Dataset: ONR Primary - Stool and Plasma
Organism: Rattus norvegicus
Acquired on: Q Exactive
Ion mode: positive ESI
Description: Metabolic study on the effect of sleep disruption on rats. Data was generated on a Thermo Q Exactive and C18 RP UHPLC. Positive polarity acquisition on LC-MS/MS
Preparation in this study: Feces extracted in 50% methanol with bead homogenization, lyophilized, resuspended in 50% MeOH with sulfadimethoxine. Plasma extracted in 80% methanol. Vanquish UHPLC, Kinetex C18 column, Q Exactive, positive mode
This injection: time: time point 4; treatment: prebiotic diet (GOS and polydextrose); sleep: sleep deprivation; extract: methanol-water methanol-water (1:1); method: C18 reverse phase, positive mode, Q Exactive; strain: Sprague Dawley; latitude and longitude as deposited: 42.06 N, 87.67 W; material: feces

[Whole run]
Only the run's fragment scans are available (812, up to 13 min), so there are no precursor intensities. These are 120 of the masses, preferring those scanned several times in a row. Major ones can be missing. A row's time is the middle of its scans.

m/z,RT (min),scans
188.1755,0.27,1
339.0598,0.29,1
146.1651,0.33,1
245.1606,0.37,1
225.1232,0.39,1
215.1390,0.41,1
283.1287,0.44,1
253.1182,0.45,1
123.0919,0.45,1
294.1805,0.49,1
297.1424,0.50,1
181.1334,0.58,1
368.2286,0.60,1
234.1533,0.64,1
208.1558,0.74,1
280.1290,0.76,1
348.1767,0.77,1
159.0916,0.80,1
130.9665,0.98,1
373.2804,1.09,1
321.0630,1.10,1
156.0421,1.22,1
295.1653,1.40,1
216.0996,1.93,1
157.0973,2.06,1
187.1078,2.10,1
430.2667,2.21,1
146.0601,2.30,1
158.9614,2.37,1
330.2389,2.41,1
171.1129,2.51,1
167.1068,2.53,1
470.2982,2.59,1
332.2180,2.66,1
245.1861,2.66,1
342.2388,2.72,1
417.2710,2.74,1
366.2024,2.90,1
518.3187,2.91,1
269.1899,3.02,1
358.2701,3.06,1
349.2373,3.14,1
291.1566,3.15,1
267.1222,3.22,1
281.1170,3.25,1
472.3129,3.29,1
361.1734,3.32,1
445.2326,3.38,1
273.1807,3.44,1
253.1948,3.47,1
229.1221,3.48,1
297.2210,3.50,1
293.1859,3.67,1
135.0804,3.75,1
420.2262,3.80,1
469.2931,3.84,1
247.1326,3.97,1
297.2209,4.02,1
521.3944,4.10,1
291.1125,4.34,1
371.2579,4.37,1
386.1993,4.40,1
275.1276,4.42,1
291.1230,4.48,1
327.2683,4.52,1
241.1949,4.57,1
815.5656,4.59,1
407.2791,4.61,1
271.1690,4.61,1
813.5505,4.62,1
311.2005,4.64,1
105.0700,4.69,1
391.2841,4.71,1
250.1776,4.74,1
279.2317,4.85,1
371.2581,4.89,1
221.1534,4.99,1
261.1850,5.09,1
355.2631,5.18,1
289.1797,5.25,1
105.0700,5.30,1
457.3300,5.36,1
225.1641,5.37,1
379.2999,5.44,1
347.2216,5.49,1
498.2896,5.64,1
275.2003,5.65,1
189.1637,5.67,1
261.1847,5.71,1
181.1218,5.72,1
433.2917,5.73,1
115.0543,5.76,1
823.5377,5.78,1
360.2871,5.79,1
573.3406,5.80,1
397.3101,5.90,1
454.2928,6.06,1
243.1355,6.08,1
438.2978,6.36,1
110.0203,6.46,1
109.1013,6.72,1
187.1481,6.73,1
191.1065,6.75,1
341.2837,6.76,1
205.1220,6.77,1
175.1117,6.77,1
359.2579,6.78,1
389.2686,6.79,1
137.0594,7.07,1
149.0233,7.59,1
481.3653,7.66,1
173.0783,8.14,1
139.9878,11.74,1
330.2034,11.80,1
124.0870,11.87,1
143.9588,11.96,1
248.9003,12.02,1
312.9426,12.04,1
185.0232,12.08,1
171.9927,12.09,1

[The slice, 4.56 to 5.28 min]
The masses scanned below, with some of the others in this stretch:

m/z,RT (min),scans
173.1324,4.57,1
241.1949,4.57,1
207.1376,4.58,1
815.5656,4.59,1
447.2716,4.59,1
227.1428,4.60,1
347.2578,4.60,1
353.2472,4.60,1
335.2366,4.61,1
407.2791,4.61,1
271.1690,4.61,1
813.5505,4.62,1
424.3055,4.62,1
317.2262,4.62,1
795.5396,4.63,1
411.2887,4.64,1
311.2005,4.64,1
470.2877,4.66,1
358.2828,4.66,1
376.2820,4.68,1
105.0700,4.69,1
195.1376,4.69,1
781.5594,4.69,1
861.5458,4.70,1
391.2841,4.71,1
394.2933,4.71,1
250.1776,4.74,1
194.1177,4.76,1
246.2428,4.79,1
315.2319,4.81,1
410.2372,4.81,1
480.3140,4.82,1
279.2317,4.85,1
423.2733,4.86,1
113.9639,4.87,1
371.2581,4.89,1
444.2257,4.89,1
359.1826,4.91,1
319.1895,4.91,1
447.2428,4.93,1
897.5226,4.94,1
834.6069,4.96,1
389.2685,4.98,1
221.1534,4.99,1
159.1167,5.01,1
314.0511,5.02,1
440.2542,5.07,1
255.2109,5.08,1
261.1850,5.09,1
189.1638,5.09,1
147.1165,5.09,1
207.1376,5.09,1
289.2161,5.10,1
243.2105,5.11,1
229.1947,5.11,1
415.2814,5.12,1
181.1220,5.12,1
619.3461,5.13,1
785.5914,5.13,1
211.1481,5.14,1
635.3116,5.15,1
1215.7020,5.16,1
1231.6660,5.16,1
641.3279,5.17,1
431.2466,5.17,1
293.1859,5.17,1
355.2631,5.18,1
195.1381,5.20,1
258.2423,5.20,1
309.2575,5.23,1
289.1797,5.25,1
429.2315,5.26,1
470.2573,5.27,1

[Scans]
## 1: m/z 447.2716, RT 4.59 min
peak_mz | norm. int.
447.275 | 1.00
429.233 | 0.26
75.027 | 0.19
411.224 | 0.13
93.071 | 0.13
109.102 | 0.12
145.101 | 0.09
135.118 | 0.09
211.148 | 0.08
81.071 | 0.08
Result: Tentative composition C24H40NaO6+. A better scan would help confirm this.
Peak formulas, by exact mass:
- 81.071 = C6H9+
- 93.071 = C7H9+
- 109.102 = C8H13+
- 135.118 = C10H15+
- 145.101 = C11H13+
- 211.148 = C16H19+
- 447.275 = C24H40NaO6+ (precursor)

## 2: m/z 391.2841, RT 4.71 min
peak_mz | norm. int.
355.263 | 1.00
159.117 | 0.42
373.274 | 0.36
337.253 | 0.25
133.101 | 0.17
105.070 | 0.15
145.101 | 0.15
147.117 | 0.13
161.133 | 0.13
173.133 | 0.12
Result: Likely formula C24H38O4 ([M+H]+, ion C24H39O4+).
Structure candidates for C24H38O4 [M+H]+, most likely first:
- 9% CC(CCC(=O)O)C1CCC2C3CC(=O)C4CC(O)CCC4(C)C3CCC12C
- 5% 3beta,7beta-Dihydroxychol-5-en-24-oic Acid, CC(CCC(=O)O)C1CCC2C3C(O)C=C4CC(O)CCC4(C)C3CCC12C
- 86% other
Peak formulas, by exact mass:
- 105.070 = C8H9+
- 133.101 = C10H13+
- 145.101 = C11H13+
- 147.117 = C11H15+
- 159.117 = C12H15+
- 161.133 = C12H17+
- 173.133 = C13H17+
- 337.253 = C24H33O+ (loss of 3 H2O)
- 355.263 = C24H35O2+ (loss of 2 H2O)
- 373.274 = C24H37O3+ (loss of H2O)

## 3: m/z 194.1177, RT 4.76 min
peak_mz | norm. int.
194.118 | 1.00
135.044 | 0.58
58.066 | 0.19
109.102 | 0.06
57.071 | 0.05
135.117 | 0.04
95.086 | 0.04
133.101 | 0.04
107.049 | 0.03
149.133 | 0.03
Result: Ion formula C11H16NO2+; adduct and structure open.
Peak formulas, by exact mass:
- 57.071 = C4H9+
- 58.066 = C3H8N+
- 95.086 = C7H11+ (loss of C4H5NO2)
- 107.049 = C7H7O+ (loss of C4H9NO)
- 109.102 = C8H13+ (loss of C3H3NO2)
- 133.101 = C10H13+ (loss of CH3NO2)
- 135.044 = C8H7O2+ (loss of C3H9N)
- 135.117 = C10H15+ (loss of CHNO2)
- 194.118 = C11H16NO2+ (precursor)

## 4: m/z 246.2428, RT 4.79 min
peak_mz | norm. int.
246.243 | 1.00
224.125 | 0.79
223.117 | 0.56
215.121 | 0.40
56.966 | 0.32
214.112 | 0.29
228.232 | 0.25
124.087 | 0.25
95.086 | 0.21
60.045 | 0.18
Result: Ion formula C14H32NO2+; adduct and structure open. A better scan would help confirm this. Much of the strong signal is not assigned to this ion.

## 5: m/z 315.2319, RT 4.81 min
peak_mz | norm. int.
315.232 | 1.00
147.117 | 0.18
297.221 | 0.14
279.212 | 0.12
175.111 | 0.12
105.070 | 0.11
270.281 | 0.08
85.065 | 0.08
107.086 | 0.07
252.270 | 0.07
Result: Likely formula C21H30O2 ([M+H]+, ion C21H31O2+).
Structure candidates, most likely first:
- 32% 16-Dehydropregnenolone, CC(=O)C1=CCC2C3CC=C4CC(O)CCC4(C)C3CCC12C as [M+H]+
- 18% Alfaxalone, CC(=O)C1CCC2C3CCC4CC(O)CCC4(C)C3C(=O)CC12C as [M+H-H2O]+
- 8% CC12CCC3C(CC=C4CC(O)CCC43C)C1CCC2=CC=O as [M+H]+
- 8% Progesterone, CC(=O)C1CCC2C3CC=C4CC(=O)CCC4(C)C3CCC12C as [M+H]+
- 34% other
Peak formulas, by exact mass:
- 85.065 = C5H9O+
- 105.070 = C8H9+
- 107.086 = C8H11+
- 147.117 = C11H15+
- 175.111 = C12H15O+
- 279.212 = C21H27+ (loss of 2 H2O)
- 315.232 = C21H31O2+ (precursor)

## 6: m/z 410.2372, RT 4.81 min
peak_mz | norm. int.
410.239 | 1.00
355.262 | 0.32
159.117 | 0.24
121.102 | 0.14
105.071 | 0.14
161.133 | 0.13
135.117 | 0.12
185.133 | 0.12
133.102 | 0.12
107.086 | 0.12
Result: Small ions: 161.133 C12H17+, 159.117 C12H15+, 135.117 C10H15+, 133.102 C10H13+, 121.102 C9H13+, 107.086 C8H11+, 105.071 C8H9+. No confident formula. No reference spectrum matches.

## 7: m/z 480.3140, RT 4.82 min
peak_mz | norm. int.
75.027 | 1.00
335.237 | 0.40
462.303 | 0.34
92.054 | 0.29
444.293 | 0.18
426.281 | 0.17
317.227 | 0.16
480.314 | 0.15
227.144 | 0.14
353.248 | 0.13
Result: Likely formula C27H45NO4S ([M+H]+, ion C27H46NO4S+). Class: Steroids and steroid derivatives.
Structure candidates for C27H45NO4S [M+H]+, most likely first:
- 14% CSCCNC(=O)CCC(C)C1CCC2C3C(O)CC4CC(O)CCC4(C)C3CC(=O)C12C (in silico)
- 86% other
Peak formulas, by exact mass:
- 75.027 = C3H7S+
- 92.054 = C3H10NS+
- 227.144 = C16H19O+
- 317.227 = C24H29+
- 335.237 = C24H31O+
- 353.248 = C24H33O2+
- 426.281 = C24H42O4S+•
- 444.293 = C27H42NO2S+ (loss of 2 H2O)
- 480.314 = C27H46NO4S+ (precursor)

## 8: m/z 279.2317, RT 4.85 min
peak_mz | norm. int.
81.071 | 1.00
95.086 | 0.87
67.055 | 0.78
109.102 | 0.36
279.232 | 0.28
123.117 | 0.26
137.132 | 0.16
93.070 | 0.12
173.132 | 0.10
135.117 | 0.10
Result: Ion formula C18H31O2+; adduct and structure open.
Peak formulas, by exact mass:
- 67.055 = C5H7+
- 81.071 = C6H9+
- 93.070 = C7H9+
- 95.086 = C7H11+
- 109.102 = C8H13+
- 123.117 = C9H15+
- 135.117 = C10H15+
- 137.132 = C10H17+
- 279.232 = C18H31O2+ (precursor)

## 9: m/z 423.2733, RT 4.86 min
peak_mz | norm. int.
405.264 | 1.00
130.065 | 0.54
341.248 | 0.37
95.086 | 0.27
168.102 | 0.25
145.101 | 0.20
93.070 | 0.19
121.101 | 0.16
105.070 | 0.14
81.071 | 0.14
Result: Likely formula C24H38O6 ([M+H]+, ion C24H39O6+). A better scan would help confirm this.
Peak formulas, by exact mass:
- 81.071 = C6H9+
- 93.070 = C7H9+
- 95.086 = C7H11+
- 105.070 = C8H9+
- 121.101 = C9H13+
- 145.101 = C11H13+
- 341.248 = C23H33O2+
- 405.264 = C24H37O5+ (loss of H2O)

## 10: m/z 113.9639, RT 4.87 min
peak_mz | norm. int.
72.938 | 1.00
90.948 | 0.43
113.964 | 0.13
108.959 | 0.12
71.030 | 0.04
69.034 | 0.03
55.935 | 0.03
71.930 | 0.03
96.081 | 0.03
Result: Probably not a sample metabolite as such: iron adduct ion, FeC2H4NO+.

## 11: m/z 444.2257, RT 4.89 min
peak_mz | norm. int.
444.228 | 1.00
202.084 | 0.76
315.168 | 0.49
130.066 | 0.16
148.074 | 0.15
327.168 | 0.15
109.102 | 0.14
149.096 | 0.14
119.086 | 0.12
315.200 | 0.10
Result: Tentative composition C25H31N3NaO3+.
Peak formulas, by exact mass:
- 109.102 = C8H13+
- 119.086 = C9H11+
- 130.066 = C9H8N+
- 148.074 = C7H11NNaO+
- 149.096 = C10H13O+
- 202.084 = C10H13NNaO2+
- 315.168 = C16H24N2NaO3+
- 315.200 = C23H25N+•
- 327.168 = C17H24N2NaO3+
- 444.228 = C25H31N3NaO3+ (precursor)

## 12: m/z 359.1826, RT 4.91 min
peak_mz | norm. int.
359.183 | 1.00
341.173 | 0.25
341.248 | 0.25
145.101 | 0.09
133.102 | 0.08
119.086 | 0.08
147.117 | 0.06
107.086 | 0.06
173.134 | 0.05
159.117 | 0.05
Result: Likely formula C19H28O5 ([M+Na]+, ion C19H28NaO5+).
Peak formulas, by exact mass:
- 107.086 = C8H11+
- 119.086 = C9H11+
- 133.102 = C10H13+
- 145.101 = C11H13+
- 147.117 = C11H15+
- 159.117 = C12H15+
- 173.134 = C13H17+
- 341.173 = C19H26NaO4+ (loss of H2O)
- 359.183 = C19H28NaO5+ (precursor)

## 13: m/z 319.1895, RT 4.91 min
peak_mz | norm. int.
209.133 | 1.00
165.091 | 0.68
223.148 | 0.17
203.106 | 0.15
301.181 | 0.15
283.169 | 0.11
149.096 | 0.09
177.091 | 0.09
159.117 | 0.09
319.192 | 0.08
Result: Ion formula C19H27O4+; adduct and structure open.
Peak formulas, by exact mass:
- 149.096 = C10H13O+
- 159.117 = C12H15+
- 165.091 = C10H13O2+
- 177.091 = C11H13O2+
- 203.106 = C13H15O2+
- 209.133 = C16H17+
- 223.148 = C17H19+
- 283.169 = C19H23O2+ (loss of 2 H2O)
- 301.181 = C19H25O3+ (loss of H2O)
- 319.192 = C19H27O4+ (precursor)

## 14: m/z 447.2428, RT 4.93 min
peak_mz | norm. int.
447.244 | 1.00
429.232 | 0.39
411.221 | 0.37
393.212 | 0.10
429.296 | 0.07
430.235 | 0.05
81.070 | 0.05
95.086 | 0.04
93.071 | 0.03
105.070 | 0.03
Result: Mass differences fit 3 H2O to 393.212. Small ions: 105.070 C8H9+, 95.086 C7H11+, 93.071 C7H9+, 81.070 C6H9+. No confident formula. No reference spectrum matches.

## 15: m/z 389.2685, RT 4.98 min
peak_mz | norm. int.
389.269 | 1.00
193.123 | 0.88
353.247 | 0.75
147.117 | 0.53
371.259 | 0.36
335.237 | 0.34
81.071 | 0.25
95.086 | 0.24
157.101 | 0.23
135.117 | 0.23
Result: Likely formula C24H36O4 ([M+H]+, ion C24H37O4+). Class: Steroids and steroid derivatives.
Structure candidates for C24H36O4 [M+H]+, most likely first:
- 18% 3beta-Hydroxy-11-oxo-5beta-chol-8-en-24-oic Acid, CC(CCC(=O)O)C1CCC2C3=C(C(=O)CC21C)C1(C)CCC(O)CC1CC3
- 9% 3beta-Hydroxy-7-oxochol-5-en-24-oic Acid, CC(CCC(=O)O)C1CCC2C3C(=O)C=C4CC(O)CCC4(C)C3CCC12C
- 4% 3,6-Diketocholanic acid, CC(CCC(=O)O)C1CCC2C3CC(=O)C4CC(=O)CCC4(C)C3CCC12C
- 69% other
Peak formulas, by exact mass:
- 81.071 = C6H9+
- 95.086 = C7H11+
- 135.117 = C10H15+
- 147.117 = C11H15+
- 157.101 = C12H13+
- 193.123 = C12H17O2+
- 335.237 = C24H31O+ (loss of 3 H2O)
- 353.247 = C24H33O2+ (loss of 2 H2O)
- 371.259 = C24H35O3+ (loss of H2O)
- 389.269 = C24H37O4+ (precursor)

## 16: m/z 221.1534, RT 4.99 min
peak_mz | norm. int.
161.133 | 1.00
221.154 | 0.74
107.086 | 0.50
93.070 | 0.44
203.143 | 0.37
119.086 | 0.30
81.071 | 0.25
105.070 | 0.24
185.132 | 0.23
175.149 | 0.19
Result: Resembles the [M+H-H2O]+ spectrum of Walleminone (C=C1CC(O)C(O)C(C)C(=O)CC2C1CC2(C)C, m/z 235.1693); the precursor differs by -CH2. Ion formula C14H21O2+. Treat the relationship as a lead only.
Peak formulas, by exact mass:
- 81.071 = C6H9+
- 93.070 = C7H9+
- 105.070 = C8H9+
- 107.086 = C8H11+
- 119.086 = C9H11+
- 161.133 = C12H17+ (loss of C2H4O2)
- 175.149 = C13H19+ (loss of CH2O2)
- 185.132 = C14H17+ (loss of 2 H2O)
- 203.143 = C14H19O+ (loss of H2O)
- 221.154 = C14H21O2+ (precursor)

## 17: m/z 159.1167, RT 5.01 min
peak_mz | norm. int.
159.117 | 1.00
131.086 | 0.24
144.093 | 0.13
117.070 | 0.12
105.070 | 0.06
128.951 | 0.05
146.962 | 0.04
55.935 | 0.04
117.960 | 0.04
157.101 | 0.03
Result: Ion formula C12H15+; adduct and structure open.
Structure candidates for C12H16O [M+H-H2O]+, most likely first:
- 9% 4,6-dimethyl-1,2,3,4-tetrahydronaphthalen-1-ol, Cc1ccc2c(c1)C(C)CCC2O
- 9% 1,6-dimethyl-3,4-dihydro-2H-naphthalen-1-ol, Cc1ccc2c(c1)CCCC2(C)O
- 5% 4,5-dimethyl-1,2,3,4-tetrahydronaphthalen-1-ol, Cc1cccc2c1C(C)CCC2O
- 3% 2,2,5-trimethyl-1,3-dihydroinden-1-ol, Cc1ccc2c(c1)CC(C)(C)C2O
- 74% other
Peak formulas, by exact mass:
- 105.070 = C8H9+ (loss of C4H6)
- 117.070 = C9H9+ (loss of C3H6)
- 131.086 = C10H11+ (loss of C2H4)
- 144.093 = C11H12+•
- 159.117 = C12H15+ (precursor)

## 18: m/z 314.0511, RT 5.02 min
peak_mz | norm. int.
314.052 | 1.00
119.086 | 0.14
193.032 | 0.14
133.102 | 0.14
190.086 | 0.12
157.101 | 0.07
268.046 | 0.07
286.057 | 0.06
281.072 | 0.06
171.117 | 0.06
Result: Tentative composition C13H16NO4S2+. A better scan would help confirm this.
Structure candidates for C13H15NO4S2 [M+H]+, most likely first:
- 18% Rentiapril, O=C(O)C1CSC(c2ccccc2O)N1C(=O)CCS
- 82% other
Peak formulas, by exact mass:
- 119.086 = C9H11+
- 133.102 = C10H13+
- 157.101 = C12H13+
- 171.117 = C13H15+
- 190.086 = C11H12NO2+
- 193.032 = C10H9O2S+
- 268.046 = C12H14NO2S2+ (loss of CH2O2)
- 281.072 = C13H15NO4S+•
- 286.057 = C12H16NO3S2+ (loss of CO)
- 314.052 = C13H16NO4S2+ (precursor)

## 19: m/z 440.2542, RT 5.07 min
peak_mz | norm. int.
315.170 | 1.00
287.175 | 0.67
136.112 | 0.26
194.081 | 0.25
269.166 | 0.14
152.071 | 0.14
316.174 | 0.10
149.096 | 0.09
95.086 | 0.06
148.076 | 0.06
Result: Tentative composition C25H34N3O4+. Another ion of the same compound would help confirm this.
Peak formulas, by exact mass:
- 95.086 = C7H11+
- 136.112 = C9H14N+
- 148.076 = C9H10NO+
- 149.096 = C10H13O+
- 152.071 = C8H10NO2+
- 194.081 = C10H12NO3+
- 269.166 = C17H21N2O+
- 287.175 = C17H23N2O2+
- 315.170 = C18H23N2O3+

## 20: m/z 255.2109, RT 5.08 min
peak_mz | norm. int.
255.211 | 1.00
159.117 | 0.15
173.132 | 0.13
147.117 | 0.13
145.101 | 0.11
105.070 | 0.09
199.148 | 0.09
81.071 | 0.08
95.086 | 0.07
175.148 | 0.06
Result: Ion formula C19H27+; adduct and structure open.
Peak formulas, by exact mass:
- 81.071 = C6H9+
- 95.086 = C7H11+
- 105.070 = C8H9+
- 145.101 = C11H13+
- 147.117 = C11H15+
- 159.117 = C12H15+ (loss of C7H12)
- 173.132 = C13H17+ (loss of C6H10)
- 175.148 = C13H19+ (loss of C6H8)
- 199.148 = C15H19+ (loss of C4H8)
- 255.211 = C19H27+ (precursor)

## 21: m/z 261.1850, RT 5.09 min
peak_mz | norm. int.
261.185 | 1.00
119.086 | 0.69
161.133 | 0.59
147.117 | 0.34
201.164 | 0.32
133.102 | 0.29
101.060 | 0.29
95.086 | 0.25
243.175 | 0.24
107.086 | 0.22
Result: Ion formula C17H25O2+; adduct and structure open.
Peak formulas, by exact mass:
- 95.086 = C7H11+
- 101.060 = C5H9O2+
- 107.086 = C8H11+
- 119.086 = C9H11+
- 133.102 = C10H13+
- 147.117 = C11H15+
- 161.133 = C12H17+
- 201.164 = C15H21+ (loss of C2H4O2)
- 243.175 = C17H23O+ (loss of H2O)
- 261.185 = C17H25O2+ (precursor)

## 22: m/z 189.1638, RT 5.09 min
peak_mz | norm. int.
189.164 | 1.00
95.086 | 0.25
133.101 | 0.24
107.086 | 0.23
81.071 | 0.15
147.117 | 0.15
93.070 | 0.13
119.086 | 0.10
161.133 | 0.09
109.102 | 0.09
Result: Ion formula C14H21+; adduct and structure open.
Peak formulas, by exact mass:
- 81.071 = C6H9+
- 93.070 = C7H9+ (loss of C7H12)
- 95.086 = C7H11+ (loss of C7H10)
- 107.086 = C8H11+ (loss of C6H10)
- 109.102 = C8H13+ (loss of C6H8)
- 119.086 = C9H11+ (loss of C5H10)
- 133.101 = C10H13+ (loss of C4H8)
- 147.117 = C11H15+ (loss of C3H6)
- 161.133 = C12H17+ (loss of C2H4)
- 189.164 = C14H21+ (precursor)

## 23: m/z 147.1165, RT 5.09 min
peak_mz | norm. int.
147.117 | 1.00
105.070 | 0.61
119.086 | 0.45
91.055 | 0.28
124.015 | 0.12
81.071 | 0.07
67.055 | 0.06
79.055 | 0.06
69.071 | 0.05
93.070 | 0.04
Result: Ion formula C11H15+; adduct and structure open.
Peak formulas, by exact mass:
- 67.055 = C5H7+ (loss of C6H8)
- 69.071 = C5H9+ (loss of C6H6)
- 79.055 = C6H7+ (loss of C5H8)
- 81.071 = C6H9+ (loss of C5H6)
- 91.055 = C7H7+ (loss of C4H8)
- 93.070 = C7H9+ (loss of C4H6)
- 105.070 = C8H9+ (loss of C3H6)
- 119.086 = C9H11+ (loss of C2H4)
- 147.117 = C11H15+ (precursor)

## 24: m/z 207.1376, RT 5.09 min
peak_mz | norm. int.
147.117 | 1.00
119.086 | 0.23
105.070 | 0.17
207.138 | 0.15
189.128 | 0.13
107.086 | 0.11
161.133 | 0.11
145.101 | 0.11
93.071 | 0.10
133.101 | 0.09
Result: Ion formula C13H19O2+; adduct and structure open.
Peak formulas, by exact mass:
- 93.071 = C7H9+
- 105.070 = C8H9+
- 107.086 = C8H11+
- 119.086 = C9H11+ (loss of C4H8O2)
- 133.101 = C10H13+ (loss of C3H6O2)
- 145.101 = C11H13+ (loss of C2H6O2)
- 147.117 = C11H15+ (loss of C2H4O2)
- 161.133 = C12H17+ (loss of CH2O2)
- 189.128 = C13H17O+ (loss of H2O)
- 207.138 = C13H19O2+ (precursor)

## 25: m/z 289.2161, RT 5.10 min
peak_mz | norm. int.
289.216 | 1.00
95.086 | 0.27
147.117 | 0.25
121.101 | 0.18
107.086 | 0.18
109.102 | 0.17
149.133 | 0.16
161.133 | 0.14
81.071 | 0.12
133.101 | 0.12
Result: Ion formula C19H29O2+; adduct and structure open.
Peak formulas, by exact mass:
- 81.071 = C6H9+
- 95.086 = C7H11+
- 107.086 = C8H11+
- 109.102 = C8H13+
- 121.101 = C9H13+
- 133.101 = C10H13+
- 147.117 = C11H15+
- 149.133 = C11H17+
- 161.133 = C12H17+
- 289.216 = C19H29O2+ (precursor)

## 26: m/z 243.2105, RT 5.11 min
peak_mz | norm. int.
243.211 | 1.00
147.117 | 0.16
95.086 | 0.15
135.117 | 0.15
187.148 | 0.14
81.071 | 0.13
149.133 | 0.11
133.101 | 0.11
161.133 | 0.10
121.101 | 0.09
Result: Ion formula C18H27+; adduct and structure open.
Peak formulas, by exact mass:
- 81.071 = C6H9+
- 95.086 = C7H11+
- 121.101 = C9H13+
- 133.101 = C10H13+
- 135.117 = C10H15+
- 147.117 = C11H15+ (loss of C7H12)
- 149.133 = C11H17+ (loss of C7H10)
- 161.133 = C12H17+ (loss of C6H10)
- 187.148 = C14H19+ (loss of C4H8)
- 243.211 = C18H27+ (precursor)

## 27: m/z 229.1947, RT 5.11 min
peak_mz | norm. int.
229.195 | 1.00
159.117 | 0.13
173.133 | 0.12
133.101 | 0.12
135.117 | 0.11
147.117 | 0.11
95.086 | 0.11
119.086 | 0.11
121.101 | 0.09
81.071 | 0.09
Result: Ion formula C17H25+; adduct and structure open.
Peak formulas, by exact mass:
- 81.071 = C6H9+
- 95.086 = C7H11+
- 119.086 = C9H11+
- 121.101 = C9H13+
- 133.101 = C10H13+ (loss of C7H12)
- 135.117 = C10H15+ (loss of C7H10)
- 147.117 = C11H15+ (loss of C6H10)
- 159.117 = C12H15+ (loss of C5H10)
- 173.133 = C13H17+ (loss of C4H8)
- 229.195 = C17H25+ (precursor)

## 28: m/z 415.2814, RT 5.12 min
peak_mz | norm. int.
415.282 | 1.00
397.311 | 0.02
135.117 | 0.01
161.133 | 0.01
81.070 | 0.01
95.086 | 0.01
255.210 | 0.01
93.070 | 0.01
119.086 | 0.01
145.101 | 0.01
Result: Ion formula C24H40NaO4+; adduct and structure open.
Peak formulas, by exact mass:
- 81.070 = C6H9+
- 93.070 = C7H9+
- 95.086 = C7H11+
- 119.086 = C9H11+
- 135.117 = C10H15+
- 145.101 = C11H13+
- 161.133 = C12H17+
- 415.282 = C24H40NaO4+ (precursor)

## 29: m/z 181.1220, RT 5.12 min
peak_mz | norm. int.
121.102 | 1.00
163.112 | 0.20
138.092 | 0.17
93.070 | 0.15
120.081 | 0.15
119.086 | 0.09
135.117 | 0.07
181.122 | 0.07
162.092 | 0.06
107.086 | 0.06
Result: Mass differences fit H2O to 163.112, C2H4O2 to 121.102. Tentative formulas, best first: C11H17O2+, score 0.92. If C11H17O2+: assigned product ions: 163.112 C11H15O+, 135.117 C10H15+, 121.102 C9H13+, 119.086 C9H11+, 107.086 C8H11+, 93.070 C7H9+. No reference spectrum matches.

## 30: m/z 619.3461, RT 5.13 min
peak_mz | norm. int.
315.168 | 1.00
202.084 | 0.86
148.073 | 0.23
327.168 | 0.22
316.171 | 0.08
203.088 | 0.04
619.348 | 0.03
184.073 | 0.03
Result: [M+Na]+ of C33H48N4O6, probably Stercobilinogen, CCC1C(=O)NC(Cc2[nH]c(Cc3[nH]c(CC4NC(=O)C(C)C4CC)c(C)c3CCC(=O)O)c(CCC(=O)O)c2C)C1C.
Structure candidates for C33H48N4O6 [M+Na]+, most likely first:
- 77% Stercobilinogen, CCC1C(=O)NC(Cc2[nH]c(Cc3[nH]c(CC4NC(=O)C(C)C4CC)c(C)c3CCC(=O)O)c(CCC(=O)O)c2C)C1C
- 23% other
Peak formulas, by exact mass:
- 148.073 = C7H11NNaO+
- 202.084 = C10H13NNaO2+
- 315.168 = C16H24N2NaO3+
- 327.168 = C17H24N2NaO3+
- 619.348 = C33H48N4NaO6+ (precursor)

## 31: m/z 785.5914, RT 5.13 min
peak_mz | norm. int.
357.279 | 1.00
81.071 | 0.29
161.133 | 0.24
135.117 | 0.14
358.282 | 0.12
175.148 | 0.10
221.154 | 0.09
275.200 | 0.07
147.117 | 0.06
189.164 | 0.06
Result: Ion formula C48H81O8+; adduct and structure open.
Peak formulas, by exact mass:
- 81.071 = C6H9+
- 135.117 = C10H15+
- 147.117 = C11H15+
- 161.133 = C12H17+
- 175.148 = C13H19+
- 189.164 = C14H21+
- 221.154 = C14H21O2+
- 357.279 = C24H37O2+

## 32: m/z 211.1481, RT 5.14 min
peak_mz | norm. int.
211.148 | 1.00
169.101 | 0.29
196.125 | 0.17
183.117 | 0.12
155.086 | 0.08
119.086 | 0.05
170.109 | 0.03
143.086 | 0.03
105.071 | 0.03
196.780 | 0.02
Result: Ion formula C16H19+; adduct and structure open.
Peak formulas, by exact mass:
- 105.071 = C8H9+
- 119.086 = C9H11+ (loss of C7H8)
- 143.086 = C11H11+ (loss of C5H8)
- 155.086 = C12H11+ (loss of C4H8)
- 169.101 = C13H13+ (loss of C3H6)
- 170.109 = C13H14+•
- 183.117 = C14H15+ (loss of C2H4)
- 196.125 = C15H16+•
- 211.148 = C16H19+ (precursor)

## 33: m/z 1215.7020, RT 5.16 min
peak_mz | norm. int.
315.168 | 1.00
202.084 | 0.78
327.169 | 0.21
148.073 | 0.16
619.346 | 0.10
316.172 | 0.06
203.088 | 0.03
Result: Elutes with scan 30, and together they fit one molecule, C33H48N4O6, as [M+Na]+ there and [2M+Na]+ here. That would make the ion C66H96N8NaO12+.
Peak formulas, by exact mass:
- 148.073 = C7H11NNaO+

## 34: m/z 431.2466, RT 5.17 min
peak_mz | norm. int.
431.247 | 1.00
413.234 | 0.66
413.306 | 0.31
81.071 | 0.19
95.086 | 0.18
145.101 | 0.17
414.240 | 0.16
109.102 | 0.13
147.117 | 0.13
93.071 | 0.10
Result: Small ions: 147.117 C11H15+, 145.101 C11H13+, 95.086 C7H11+, 81.071 C6H9+. No confident formula. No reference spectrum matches.

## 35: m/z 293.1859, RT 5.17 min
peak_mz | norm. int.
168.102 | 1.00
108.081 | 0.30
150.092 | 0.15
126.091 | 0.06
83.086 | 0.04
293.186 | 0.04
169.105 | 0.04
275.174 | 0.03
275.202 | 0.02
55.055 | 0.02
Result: Ion formula C16H25N2O3+; adduct and structure open.
Peak formulas, by exact mass:
- 83.086 = C6H11+
- 108.081 = C7H10N+
- 126.091 = C7H12NO+
- 150.092 = C9H12NO+
- 168.102 = C9H14NO2+
- 293.186 = C16H25N2O3+ (precursor)

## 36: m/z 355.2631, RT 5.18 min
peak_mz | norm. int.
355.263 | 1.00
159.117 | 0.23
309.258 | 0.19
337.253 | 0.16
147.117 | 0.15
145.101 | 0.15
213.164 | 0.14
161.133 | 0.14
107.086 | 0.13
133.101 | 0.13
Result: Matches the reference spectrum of 12-Ketolithocholic acid. Formula C24H38O4, ion [M+H-2H2O]+, structure CC12C(=O)CC3C(CCC4CC(O)CCC43C)C1CCC2C(C)CCC(=O)O. The isomer CC(C=CC(=O)O)C1CCC2C3CCC4CC(O)CCC4(C)C3CC(O)C12C fits about as well.
Peak formulas, by exact mass:
- 107.086 = C8H11+
- 133.101 = C10H13+
- 145.101 = C11H13+
- 147.117 = C11H15+
- 159.117 = C12H15+
- 161.133 = C12H17+
- 213.164 = C16H21+
- 309.258 = C23H33+ (loss of CH2O2)
- 337.253 = C24H33O+ (loss of H2O)
- 355.263 = C24H35O2+ (precursor)

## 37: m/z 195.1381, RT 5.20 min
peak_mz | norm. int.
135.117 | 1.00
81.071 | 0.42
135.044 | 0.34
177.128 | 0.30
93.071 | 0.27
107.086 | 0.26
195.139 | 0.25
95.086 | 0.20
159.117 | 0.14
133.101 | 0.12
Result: Likely formula C12H18O2 ([M+H]+, ion C12H19O2+).
Peak formulas, by exact mass:
- 81.071 = C6H9+
- 93.071 = C7H9+
- 95.086 = C7H11+
- 107.086 = C8H11+ (loss of C4H8O2)
- 133.101 = C10H13+ (loss of C2H6O2)
- 135.117 = C10H15+ (loss of C2H4O2)
- 159.117 = C12H15+ (loss of 2 H2O)
- 177.128 = C12H17O+ (loss of H2O)
- 195.139 = C12H19O2+ (precursor)

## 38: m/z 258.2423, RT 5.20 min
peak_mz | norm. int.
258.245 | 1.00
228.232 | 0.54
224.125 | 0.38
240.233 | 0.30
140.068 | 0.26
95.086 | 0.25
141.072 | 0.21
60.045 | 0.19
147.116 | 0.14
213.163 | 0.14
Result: Ion formula C15H32NO2+; adduct and structure open.
Peak formulas, by exact mass:
- 60.045 = C2H6NO+
- 95.086 = C7H11+
- 228.232 = C14H30NO+ (loss of CH2O)
- 240.233 = C15H30NO+ (loss of H2O)
- 258.245 = C15H32NO2+ (precursor)

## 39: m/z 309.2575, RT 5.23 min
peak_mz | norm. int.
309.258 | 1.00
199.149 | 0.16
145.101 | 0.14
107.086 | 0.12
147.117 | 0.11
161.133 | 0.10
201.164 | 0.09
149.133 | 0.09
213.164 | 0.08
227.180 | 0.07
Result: Ion formula C23H33+; adduct and structure open. Another ion of the same compound would help confirm this.
Peak formulas, by exact mass:
- 107.086 = C8H11+
- 145.101 = C11H13+
- 147.117 = C11H15+
- 149.133 = C11H17+
- 161.133 = C12H17+
- 199.149 = C15H19+
- 201.164 = C15H21+
- 213.164 = C16H21+ (loss of C7H12)
- 227.180 = C17H23+ (loss of C6H10)
- 309.258 = C23H33+ (precursor)

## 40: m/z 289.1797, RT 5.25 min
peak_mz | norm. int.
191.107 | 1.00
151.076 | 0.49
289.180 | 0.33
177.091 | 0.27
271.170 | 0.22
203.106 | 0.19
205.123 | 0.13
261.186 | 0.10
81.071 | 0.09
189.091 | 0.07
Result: Ion formula C18H25O3+; adduct and structure open.
Peak formulas, by exact mass:
- 81.071 = C6H9+
- 151.076 = C9H11O2+
- 177.091 = C11H13O2+
- 189.091 = C12H13O2+
- 191.107 = C12H15O2+ (loss of C6H10O)
- 203.106 = C13H15O2+ (loss of C5H10O)
- 205.123 = C13H17O2+ (loss of C5H8O)
- 261.186 = C17H25O2+ (loss of CO)
- 271.170 = C18H23O2+ (loss of H2O)
- 289.180 = C18H25O3+ (precursor)

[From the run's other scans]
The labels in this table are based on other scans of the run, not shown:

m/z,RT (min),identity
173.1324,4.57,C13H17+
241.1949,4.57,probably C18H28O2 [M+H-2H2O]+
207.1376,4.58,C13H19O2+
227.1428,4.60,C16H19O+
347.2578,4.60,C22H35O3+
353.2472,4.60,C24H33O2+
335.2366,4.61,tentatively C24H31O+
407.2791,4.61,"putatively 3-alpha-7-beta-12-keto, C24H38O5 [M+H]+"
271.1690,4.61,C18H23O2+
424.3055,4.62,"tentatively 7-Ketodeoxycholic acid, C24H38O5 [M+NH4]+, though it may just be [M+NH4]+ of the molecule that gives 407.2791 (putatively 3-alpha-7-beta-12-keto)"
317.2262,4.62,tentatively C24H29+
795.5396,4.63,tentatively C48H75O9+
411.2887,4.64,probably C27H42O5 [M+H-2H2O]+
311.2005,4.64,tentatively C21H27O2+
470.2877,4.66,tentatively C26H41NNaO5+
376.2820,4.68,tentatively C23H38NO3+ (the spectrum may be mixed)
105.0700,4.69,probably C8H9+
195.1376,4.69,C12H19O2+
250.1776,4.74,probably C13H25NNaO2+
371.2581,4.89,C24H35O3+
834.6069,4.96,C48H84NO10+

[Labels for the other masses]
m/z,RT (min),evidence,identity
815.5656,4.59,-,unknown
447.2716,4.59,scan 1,tentatively C24H40NaO6+
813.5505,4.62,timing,probably [2M+H]+ of the molecule that gives 407.2791 (putatively 3-alpha-7-beta-12-keto)
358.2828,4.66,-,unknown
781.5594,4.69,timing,probably [2M+H]+ of the molecule that gives 391.2841 (C24H38O4)
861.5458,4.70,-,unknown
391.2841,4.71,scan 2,probably C24H38O4 [M+H]+
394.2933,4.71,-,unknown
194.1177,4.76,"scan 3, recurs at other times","C11H16NO2+ (perhaps background, or a peak's tail)"
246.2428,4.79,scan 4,probably C14H32NO2+ (the spectrum may be mixed)
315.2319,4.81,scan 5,probably C21H30O2 [M+H]+
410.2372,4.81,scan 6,unknown
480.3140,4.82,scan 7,probably C27H45NO4S [M+H]+
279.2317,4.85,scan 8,C18H31O2+
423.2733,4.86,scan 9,probably C24H38O6 [M+H]+
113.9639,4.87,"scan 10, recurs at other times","probably an iron adduct ion (perhaps background, or a peak's tail)"
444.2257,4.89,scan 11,tentatively C25H31N3NaO3+
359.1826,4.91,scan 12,probably C19H28O5 [M+Na]+
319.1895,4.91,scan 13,C19H27O4+
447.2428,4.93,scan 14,unknown
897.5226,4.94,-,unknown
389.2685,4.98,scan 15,probably C24H36O4 [M+H]+
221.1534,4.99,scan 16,C14H21O2+
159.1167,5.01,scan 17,C12H15+
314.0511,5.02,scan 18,tentatively C13H16NO4S2+
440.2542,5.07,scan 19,tentatively C25H34N3O4+
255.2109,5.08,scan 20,C19H27+
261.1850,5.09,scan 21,C17H25O2+
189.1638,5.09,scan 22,C14H21+
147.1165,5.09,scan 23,C11H15+
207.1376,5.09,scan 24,C13H19O2+
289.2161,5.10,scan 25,C19H29O2+
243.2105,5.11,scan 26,C18H27+
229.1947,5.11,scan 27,C17H25+
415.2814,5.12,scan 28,C24H40NaO4+
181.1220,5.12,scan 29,unknown
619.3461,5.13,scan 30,"likely Stercobilinogen, C33H48N4O6 [M+Na]+"
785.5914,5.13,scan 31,C48H81O8+
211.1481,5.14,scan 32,C16H19+
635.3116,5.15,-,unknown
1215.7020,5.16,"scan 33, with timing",probably [2M+Na]+ of the molecule that gives 619.3461 (likely Stercobilinogen)
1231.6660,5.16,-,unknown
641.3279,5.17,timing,probably [M+2Na-H]+ of the molecule that gives 619.3461 (likely Stercobilinogen)
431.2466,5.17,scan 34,unknown
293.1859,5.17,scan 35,C16H25N2O3+
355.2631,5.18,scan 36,"putatively 12-Ketolithocholic acid or an isomer, C24H38O4 [M+H-2H2O]+"
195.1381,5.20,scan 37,probably C12H18O2 [M+H]+
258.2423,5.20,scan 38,C15H32NO2+
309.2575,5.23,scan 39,probably C23H33+
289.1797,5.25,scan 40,C18H25O3+
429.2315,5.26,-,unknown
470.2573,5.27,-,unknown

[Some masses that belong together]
- At 4.61 min, 2 masses probably come from one molecule, putatively 3-alpha-7-beta-12-keto (C24H38O5): 407.2791 [M+H]+ and 813.5505 [2M+H]+.
- At 4.71 min, 2 masses probably come from one molecule, C24H38O4: 391.2841 [M+H]+ and 781.5594 [2M+H]+.
- At 5.13 min, 3 masses probably come from one molecule, likely Stercobilinogen (C33H48N4O6): 619.3461 [M+Na]+, 641.3279 [M+2Na-H]+ and 1215.7020 [2M+Na]+.